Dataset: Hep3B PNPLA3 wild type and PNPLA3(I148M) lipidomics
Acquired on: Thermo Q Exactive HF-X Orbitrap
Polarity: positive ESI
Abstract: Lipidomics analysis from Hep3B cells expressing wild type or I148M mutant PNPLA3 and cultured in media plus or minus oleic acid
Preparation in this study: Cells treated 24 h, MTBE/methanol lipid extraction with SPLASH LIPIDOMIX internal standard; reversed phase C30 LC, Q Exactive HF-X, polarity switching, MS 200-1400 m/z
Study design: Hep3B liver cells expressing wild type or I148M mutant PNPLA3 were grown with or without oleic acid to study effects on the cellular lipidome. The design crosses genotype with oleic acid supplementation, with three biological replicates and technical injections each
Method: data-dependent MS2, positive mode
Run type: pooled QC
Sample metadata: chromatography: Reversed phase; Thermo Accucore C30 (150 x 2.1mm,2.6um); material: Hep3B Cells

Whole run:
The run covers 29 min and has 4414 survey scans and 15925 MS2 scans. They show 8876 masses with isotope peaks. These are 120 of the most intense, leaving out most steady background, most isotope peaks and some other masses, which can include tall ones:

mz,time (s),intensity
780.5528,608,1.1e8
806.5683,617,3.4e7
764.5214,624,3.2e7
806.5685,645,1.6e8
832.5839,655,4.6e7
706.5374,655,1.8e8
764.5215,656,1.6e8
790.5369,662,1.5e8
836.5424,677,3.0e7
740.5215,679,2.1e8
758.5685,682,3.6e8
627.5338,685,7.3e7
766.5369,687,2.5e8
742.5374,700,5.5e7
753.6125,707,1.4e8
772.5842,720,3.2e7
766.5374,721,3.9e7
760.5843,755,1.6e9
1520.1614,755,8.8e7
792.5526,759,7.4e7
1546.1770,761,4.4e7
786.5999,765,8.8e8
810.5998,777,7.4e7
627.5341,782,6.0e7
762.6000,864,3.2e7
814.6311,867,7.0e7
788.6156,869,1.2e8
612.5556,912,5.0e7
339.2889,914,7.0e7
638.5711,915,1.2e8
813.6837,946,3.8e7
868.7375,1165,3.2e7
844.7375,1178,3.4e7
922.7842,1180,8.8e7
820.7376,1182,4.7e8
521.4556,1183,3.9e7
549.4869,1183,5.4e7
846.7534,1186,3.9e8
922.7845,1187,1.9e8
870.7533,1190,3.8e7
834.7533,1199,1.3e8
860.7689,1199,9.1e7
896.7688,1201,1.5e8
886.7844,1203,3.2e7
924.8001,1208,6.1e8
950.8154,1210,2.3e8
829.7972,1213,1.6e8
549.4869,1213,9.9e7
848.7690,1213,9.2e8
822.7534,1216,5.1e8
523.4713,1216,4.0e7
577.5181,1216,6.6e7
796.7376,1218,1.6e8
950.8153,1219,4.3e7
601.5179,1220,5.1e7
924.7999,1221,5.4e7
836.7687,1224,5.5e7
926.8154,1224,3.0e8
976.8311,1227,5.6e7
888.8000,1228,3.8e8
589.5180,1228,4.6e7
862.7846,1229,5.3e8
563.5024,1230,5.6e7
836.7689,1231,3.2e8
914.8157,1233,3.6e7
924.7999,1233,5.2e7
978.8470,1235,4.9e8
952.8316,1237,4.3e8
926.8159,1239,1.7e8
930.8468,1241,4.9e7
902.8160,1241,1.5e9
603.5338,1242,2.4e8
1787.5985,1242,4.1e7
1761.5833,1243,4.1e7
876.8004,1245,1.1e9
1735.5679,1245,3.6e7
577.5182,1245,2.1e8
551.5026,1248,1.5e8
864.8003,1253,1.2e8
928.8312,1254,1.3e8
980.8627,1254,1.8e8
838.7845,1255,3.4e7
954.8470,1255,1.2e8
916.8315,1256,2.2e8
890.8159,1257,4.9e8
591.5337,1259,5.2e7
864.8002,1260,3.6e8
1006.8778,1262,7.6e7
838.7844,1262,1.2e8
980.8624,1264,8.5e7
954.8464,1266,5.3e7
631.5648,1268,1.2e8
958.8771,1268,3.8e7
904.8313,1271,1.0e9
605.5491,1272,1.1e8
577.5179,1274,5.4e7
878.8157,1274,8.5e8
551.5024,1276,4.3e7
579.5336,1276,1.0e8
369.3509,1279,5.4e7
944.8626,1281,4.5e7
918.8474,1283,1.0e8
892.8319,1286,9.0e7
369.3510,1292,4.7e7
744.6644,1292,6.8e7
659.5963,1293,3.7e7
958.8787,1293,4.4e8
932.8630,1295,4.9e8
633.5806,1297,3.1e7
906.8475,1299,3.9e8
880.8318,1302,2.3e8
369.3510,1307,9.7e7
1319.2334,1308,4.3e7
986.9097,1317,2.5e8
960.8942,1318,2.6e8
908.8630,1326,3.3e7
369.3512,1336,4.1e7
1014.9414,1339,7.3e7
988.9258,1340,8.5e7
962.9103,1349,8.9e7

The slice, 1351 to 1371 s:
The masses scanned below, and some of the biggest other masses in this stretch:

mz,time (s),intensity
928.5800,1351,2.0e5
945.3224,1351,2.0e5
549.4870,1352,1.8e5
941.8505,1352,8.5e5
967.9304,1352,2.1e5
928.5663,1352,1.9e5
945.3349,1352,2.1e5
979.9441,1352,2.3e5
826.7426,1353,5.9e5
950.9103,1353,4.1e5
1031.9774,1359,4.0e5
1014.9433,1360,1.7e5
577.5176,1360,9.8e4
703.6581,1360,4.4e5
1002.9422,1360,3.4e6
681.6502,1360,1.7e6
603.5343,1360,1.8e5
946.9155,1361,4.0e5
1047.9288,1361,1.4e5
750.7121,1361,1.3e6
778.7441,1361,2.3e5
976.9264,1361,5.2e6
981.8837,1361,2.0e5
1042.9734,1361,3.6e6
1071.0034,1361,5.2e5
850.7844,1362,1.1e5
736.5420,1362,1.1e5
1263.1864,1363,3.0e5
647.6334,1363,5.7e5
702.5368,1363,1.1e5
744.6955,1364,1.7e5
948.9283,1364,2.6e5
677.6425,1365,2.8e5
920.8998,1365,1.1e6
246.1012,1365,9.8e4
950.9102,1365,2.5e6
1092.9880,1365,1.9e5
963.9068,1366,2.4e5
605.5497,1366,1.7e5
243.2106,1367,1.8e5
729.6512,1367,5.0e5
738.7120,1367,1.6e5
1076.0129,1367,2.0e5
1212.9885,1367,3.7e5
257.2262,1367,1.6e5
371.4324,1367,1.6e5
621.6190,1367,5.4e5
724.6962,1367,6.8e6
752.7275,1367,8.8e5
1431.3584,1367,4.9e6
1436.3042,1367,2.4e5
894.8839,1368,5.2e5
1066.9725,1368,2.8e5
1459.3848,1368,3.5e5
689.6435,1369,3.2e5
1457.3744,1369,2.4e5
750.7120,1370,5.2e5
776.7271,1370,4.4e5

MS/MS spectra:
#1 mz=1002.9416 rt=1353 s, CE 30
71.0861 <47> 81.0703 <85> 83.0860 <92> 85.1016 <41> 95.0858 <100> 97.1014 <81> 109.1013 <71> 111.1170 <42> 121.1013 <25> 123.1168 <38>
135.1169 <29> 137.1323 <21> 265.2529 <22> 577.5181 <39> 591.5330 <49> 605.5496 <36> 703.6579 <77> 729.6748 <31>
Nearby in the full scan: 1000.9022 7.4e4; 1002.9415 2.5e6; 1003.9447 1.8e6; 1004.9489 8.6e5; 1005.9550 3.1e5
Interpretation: [M+NH4]+ of TG 61:2, C64H120O6 (rule-based lipid annotation). Sum composition; the individual chains are not resolved.
Peak assignments:
- 71.0861 C5H11+
- 81.0703 C6H9+
- 83.0860 C6H11+
- 85.1016 C6H13+
- 95.0858 C7H11+
- 97.1014 C7H13+
- 109.1013 C8H13+
- 111.1170 C8H15+
- 121.1013 C9H13+
- 123.1168 C9H15+
- 135.1169 C10H15+
- 137.1323 C10H17+
- 265.2529 C18H33O+

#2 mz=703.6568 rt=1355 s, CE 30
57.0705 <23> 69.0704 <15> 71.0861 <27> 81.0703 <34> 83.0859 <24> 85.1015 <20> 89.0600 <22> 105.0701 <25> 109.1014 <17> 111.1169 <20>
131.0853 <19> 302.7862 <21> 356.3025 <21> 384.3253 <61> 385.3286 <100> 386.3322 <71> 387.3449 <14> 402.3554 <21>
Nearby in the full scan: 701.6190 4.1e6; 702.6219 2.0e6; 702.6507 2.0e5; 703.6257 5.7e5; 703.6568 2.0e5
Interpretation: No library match. Formula: undetermined. The spectrum may be mixed.

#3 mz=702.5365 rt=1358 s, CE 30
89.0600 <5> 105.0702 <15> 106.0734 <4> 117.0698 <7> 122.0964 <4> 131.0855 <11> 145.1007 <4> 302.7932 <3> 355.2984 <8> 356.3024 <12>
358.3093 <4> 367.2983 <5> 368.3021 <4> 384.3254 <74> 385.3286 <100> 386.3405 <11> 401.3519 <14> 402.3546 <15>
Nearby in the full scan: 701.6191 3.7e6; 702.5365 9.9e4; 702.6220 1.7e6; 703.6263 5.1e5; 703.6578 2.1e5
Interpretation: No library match. Formula: undetermined. The spectrum may be mixed.

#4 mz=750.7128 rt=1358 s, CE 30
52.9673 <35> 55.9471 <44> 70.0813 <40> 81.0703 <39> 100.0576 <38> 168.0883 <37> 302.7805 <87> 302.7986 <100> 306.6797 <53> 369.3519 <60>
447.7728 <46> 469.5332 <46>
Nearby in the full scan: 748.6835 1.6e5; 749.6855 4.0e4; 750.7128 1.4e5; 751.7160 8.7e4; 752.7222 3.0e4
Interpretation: CE 24:2, C51H88O2, [M+NH4]+; cholesteryl ester by its class-specific fragments. The chain is known only by its carbons and double bonds.
Peak assignments:
- 81.0703 C6H9+
- 369.3519 C27H45+

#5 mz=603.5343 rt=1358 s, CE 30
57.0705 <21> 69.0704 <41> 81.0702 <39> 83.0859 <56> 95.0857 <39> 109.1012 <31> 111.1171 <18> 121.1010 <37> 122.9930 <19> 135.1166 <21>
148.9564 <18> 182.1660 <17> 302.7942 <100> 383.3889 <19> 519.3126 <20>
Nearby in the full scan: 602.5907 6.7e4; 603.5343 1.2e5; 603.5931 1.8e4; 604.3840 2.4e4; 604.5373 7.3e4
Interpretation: Tentative composition C39H71O4+. (p = 0.74).
Peak assignments:
- 57.0705 C4H9+
- 69.0704 C5H9+
- 81.0702 C6H9+
- 83.0859 C6H11+
- 95.0857 C7H11+
- 109.1012 C8H13+
- 111.1171 C8H15+
- 121.1010 C9H13+
- 135.1166 C10H15+
- 383.3889 C25H51O2+

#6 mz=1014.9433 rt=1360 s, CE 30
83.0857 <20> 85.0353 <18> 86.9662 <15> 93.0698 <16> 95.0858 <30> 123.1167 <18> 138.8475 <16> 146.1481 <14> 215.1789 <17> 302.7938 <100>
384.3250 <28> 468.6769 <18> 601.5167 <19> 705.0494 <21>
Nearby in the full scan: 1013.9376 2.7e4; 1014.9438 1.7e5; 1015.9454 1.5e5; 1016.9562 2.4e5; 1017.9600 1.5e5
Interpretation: Ion formula C65H124NO6+; adduct and structure open. This scan alone may not settle the call. Much of the strong signal is not assigned to this ion.

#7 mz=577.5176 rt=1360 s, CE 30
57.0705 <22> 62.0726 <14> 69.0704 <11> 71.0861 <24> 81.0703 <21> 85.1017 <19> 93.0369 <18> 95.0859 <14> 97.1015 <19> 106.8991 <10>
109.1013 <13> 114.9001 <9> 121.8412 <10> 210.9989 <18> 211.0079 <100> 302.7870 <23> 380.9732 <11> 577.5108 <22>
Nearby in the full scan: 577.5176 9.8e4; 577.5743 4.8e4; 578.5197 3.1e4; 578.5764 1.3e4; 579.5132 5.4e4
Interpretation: Tentative composition C37H69O4+. The call may need more than this one scan.

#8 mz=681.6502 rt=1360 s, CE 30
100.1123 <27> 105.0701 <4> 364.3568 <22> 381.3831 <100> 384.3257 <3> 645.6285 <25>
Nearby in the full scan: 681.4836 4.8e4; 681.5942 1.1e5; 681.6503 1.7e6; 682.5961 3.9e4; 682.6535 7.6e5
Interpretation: Ion formula C42H85N2O4+; adduct and structure open.

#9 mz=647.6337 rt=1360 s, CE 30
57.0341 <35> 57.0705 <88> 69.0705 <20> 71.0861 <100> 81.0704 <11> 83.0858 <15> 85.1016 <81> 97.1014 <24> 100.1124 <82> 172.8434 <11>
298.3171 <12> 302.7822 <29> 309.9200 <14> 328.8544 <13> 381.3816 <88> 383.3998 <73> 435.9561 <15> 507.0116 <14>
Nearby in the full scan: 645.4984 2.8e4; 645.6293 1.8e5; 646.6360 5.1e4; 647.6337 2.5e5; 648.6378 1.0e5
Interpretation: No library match. Formula: undetermined.

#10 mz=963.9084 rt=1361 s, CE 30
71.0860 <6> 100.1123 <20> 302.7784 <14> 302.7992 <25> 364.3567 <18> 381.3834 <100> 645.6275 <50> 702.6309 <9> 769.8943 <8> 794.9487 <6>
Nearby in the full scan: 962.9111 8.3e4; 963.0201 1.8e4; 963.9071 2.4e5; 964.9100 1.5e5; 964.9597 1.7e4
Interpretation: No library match. Formula: undetermined.

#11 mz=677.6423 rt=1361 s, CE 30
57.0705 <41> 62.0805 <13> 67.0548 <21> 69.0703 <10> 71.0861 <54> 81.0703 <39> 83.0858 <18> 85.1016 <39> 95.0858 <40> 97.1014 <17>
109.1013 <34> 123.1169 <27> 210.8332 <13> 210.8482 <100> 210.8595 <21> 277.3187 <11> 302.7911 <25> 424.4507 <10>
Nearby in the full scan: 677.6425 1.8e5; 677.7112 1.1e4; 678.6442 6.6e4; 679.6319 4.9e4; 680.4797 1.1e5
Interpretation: Ion formula C44H85O4+; adduct and structure open. (p = 0.96). Likely class: Glycerolipids.
Peak assignments:
- 57.0705 C4H9+
- 67.0548 C5H7+
- 69.0703 C5H9+
- 71.0861 C5H11+
- 81.0703 C6H9+
- 83.0858 C6H11+
- 85.1016 C6H13+
- 95.0858 C7H11+
- 97.1014 C7H13+
- 109.1013 C8H13+
- 123.1169 C9H15+

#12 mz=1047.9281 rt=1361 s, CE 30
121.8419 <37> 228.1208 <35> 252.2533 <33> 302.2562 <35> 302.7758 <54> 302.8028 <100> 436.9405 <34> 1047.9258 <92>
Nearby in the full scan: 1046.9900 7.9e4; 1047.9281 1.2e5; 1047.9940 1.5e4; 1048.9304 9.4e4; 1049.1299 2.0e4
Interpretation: Ion formula C67H124NaO6+; adduct and structure open. This ion alone may not settle the call. Much of the strong signal is not assigned to this ion.

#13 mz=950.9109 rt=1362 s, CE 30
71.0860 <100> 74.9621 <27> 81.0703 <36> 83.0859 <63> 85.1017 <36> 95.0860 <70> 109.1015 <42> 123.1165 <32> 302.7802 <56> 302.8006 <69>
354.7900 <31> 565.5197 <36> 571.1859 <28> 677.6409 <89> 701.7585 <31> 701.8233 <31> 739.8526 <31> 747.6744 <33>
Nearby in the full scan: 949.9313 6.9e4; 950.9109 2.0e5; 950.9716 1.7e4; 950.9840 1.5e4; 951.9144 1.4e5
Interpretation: Tentative composition C60H120NO6+. This scan alone may not settle the call.

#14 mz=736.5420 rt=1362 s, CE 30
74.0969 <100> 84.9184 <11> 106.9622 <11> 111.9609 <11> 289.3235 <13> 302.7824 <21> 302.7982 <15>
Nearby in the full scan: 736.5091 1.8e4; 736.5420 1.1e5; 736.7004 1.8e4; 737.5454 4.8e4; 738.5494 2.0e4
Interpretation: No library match. Ranked ion formulas (unconfirmed): C46H75NO4P+ 0.09.

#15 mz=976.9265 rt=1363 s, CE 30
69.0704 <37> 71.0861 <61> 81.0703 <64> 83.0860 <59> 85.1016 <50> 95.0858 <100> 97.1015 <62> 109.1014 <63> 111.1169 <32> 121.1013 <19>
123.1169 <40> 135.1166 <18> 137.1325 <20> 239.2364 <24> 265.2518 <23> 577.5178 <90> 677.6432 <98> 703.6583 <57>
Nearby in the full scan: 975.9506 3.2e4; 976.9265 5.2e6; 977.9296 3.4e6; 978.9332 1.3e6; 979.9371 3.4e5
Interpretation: Lipid: TG 59:1 (C62H118O6, [M+NH4]+). Only the total of carbons and double bonds is known.
Peak assignments:
- 69.0704 C5H9+
- 71.0861 C5H11+
- 81.0703 C6H9+
- 83.0860 C6H11+
- 85.1016 C6H13+
- 95.0858 C7H11+
- 97.1015 C7H13+
- 109.1014 C8H13+
- 111.1169 C8H15+
- 121.1013 C9H13+
- 123.1169 C9H15+
- 135.1166 C10H15+
- 137.1325 C10H17+

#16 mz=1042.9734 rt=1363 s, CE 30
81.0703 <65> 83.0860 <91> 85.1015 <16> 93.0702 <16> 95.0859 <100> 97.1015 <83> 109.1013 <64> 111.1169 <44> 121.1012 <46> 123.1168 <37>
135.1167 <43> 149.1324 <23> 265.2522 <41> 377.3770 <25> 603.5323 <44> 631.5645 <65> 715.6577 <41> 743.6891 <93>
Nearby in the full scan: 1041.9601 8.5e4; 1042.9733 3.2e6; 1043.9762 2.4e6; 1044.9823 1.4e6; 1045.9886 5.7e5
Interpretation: Tentative composition C67H128NO6+.
Peak assignments:
- 81.0703 C6H9+
- 83.0860 C6H11+
- 85.1015 C6H13+
- 93.0702 C7H9+
- 95.0859 C7H11+
- 97.1015 C7H13+
- 109.1013 C8H13+
- 111.1169 C8H15+
- 121.1012 C9H13+
- 123.1168 C9H15+
- 135.1167 C10H15+
- 149.1324 C11H17+
- 265.2522 C18H33O+

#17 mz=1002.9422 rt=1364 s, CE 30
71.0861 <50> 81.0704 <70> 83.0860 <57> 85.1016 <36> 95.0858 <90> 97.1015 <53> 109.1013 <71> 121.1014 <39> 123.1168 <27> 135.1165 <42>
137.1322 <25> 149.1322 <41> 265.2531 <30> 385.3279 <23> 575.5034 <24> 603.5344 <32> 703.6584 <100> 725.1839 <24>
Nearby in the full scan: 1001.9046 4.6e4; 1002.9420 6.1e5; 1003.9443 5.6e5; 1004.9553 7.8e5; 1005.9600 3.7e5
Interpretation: Level 3: TG 61:2 | C64H120O6 | [M+NH4]+.
Peak assignments:
- 71.0861 C5H11+
- 81.0704 C6H9+
- 83.0860 C6H11+
- 85.1016 C6H13+
- 95.0858 C7H11+
- 97.1015 C7H13+
- 109.1013 C8H13+
- 121.1014 C9H13+
- 123.1168 C9H15+
- 135.1165 C10H15+
- 137.1322 C10H17+
- 149.1322 C11H17+
- 265.2531 C18H33O+
- 575.5034 C37H67O4+
- 603.5344 C39H71O4+

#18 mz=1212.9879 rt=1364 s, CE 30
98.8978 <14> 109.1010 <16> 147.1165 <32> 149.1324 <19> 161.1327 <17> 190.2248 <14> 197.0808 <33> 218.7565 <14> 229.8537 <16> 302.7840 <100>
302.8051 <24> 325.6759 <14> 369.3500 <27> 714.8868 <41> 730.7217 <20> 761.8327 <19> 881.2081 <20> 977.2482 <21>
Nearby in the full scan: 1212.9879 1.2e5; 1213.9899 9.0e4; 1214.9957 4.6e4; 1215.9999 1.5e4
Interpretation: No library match. Formula: undetermined.

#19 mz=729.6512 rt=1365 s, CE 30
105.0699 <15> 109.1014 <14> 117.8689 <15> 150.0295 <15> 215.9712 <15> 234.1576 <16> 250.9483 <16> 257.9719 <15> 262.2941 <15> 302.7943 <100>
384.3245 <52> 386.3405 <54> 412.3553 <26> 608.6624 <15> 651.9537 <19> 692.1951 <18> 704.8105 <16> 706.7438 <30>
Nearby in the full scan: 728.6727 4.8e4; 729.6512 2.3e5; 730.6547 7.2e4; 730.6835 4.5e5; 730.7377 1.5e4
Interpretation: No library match. Formula: undetermined.

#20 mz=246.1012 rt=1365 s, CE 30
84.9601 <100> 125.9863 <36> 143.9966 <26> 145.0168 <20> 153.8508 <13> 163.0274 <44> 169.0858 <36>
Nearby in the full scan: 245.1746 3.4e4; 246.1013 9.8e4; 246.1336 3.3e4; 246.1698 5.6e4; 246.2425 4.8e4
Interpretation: Probably not a sample metabolite as such: calcium adduct ion, CaC9H20NO4+. (p = 0.51) The spectrum may be mixed.

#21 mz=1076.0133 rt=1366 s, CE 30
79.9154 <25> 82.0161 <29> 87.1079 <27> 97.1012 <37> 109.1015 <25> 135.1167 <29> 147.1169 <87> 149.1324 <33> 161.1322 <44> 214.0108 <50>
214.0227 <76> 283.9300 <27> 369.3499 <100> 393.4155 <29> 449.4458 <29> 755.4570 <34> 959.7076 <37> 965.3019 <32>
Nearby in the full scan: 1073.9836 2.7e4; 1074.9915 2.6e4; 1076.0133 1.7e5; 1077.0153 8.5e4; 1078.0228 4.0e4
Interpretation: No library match. Formula: undetermined.

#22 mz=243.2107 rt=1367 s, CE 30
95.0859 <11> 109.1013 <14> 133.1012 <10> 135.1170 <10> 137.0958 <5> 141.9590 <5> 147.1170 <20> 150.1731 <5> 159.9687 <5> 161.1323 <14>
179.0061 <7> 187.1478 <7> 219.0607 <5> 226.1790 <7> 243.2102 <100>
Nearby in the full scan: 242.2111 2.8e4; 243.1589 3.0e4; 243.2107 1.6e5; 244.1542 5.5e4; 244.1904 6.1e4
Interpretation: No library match. Formula: undetermined. Neutral losses: C4H8 to 187.1478.

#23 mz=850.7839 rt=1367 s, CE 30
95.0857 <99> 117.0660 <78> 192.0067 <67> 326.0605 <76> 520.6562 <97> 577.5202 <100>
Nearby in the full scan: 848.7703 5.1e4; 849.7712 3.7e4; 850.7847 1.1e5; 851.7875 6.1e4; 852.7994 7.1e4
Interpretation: Tentative composition C53H104NO6+.

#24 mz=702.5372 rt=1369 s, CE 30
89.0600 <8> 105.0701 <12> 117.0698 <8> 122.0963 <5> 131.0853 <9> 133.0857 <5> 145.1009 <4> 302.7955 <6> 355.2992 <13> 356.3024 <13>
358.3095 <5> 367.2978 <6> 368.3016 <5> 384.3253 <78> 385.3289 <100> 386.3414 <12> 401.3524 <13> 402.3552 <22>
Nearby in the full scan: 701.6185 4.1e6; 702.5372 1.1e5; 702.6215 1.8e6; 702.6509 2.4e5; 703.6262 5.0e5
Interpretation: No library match. Formula: undetermined. The spectrum may be mixed.

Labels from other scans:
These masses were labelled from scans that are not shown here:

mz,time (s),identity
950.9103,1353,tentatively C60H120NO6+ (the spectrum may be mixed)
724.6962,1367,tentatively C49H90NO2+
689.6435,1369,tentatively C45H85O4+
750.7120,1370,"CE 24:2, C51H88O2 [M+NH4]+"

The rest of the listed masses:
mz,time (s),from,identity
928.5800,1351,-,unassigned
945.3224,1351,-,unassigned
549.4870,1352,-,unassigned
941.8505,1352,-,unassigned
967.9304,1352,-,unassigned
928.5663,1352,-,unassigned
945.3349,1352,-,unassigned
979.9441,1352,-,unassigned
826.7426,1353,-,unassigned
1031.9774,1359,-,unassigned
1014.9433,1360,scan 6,probably C65H124NO6+ (the spectrum may be mixed)
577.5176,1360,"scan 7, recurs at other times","tentatively C37H69O4+ (perhaps background, or a peak's tail)"
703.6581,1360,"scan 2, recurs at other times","unassigned (perhaps background, or a peak's tail)"
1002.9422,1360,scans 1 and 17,"TG 61:2, C64H120O6 [M+NH4]+"
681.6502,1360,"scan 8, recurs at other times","probably C42H85N2O4+ (perhaps background, or a peak's tail)"
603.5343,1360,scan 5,tentatively C39H71O4+
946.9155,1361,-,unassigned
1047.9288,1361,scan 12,probably C67H124NaO6+ (the spectrum may be mixed)
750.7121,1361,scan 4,"CE 24:2, C51H88O2 [M+NH4]+"
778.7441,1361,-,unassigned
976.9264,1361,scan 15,"TG 59:1, C62H118O6 [M+NH4]+"
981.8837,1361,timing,probably [M+Na]+ of the molecule that gives 976.9264 (TG 59:1)
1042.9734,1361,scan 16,tentatively C67H128NO6+
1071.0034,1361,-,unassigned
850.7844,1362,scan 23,tentatively C53H104NO6+
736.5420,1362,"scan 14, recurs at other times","unassigned (perhaps background, or a peak's tail)"
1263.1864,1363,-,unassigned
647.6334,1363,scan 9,unassigned
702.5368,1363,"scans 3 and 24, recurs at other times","unassigned (perhaps background, or a peak's tail)"
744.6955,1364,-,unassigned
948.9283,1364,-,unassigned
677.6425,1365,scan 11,C44H85O4+
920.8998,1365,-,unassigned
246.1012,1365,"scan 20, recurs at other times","probably a calcium adduct ion (perhaps background, or a peak's tail)"
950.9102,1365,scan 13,tentatively C60H120NO6+
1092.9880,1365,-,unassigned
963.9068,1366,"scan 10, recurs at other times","unassigned (perhaps background, or a peak's tail)"
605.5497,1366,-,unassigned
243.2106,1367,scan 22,unassigned
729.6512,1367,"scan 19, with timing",probably [M+Na]+ of the molecule that gives 724.6962 (tentatively C49H86O2)
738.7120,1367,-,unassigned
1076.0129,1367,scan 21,unassigned
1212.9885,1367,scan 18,unassigned
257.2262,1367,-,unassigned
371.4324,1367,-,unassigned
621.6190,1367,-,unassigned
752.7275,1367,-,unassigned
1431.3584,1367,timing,probably [2M+NH4]+ of the molecule that gives 724.6962 (tentatively C49H86O2)
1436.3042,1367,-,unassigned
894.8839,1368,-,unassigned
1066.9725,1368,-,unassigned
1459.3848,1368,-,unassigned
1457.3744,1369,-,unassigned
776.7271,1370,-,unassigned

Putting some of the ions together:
- At 1361 s, 2 masses probably come from one molecule, TG 59:1 (C62H118O6): 976.9264 [M+NH4]+ and 981.8837 [M+Na]+.
- At 1367 s, 3 masses probably come from one molecule, C49H86O2: 724.6962 [M+NH4]+, 729.6512 [M+Na]+ and 1431.3584 [2M+NH4]+.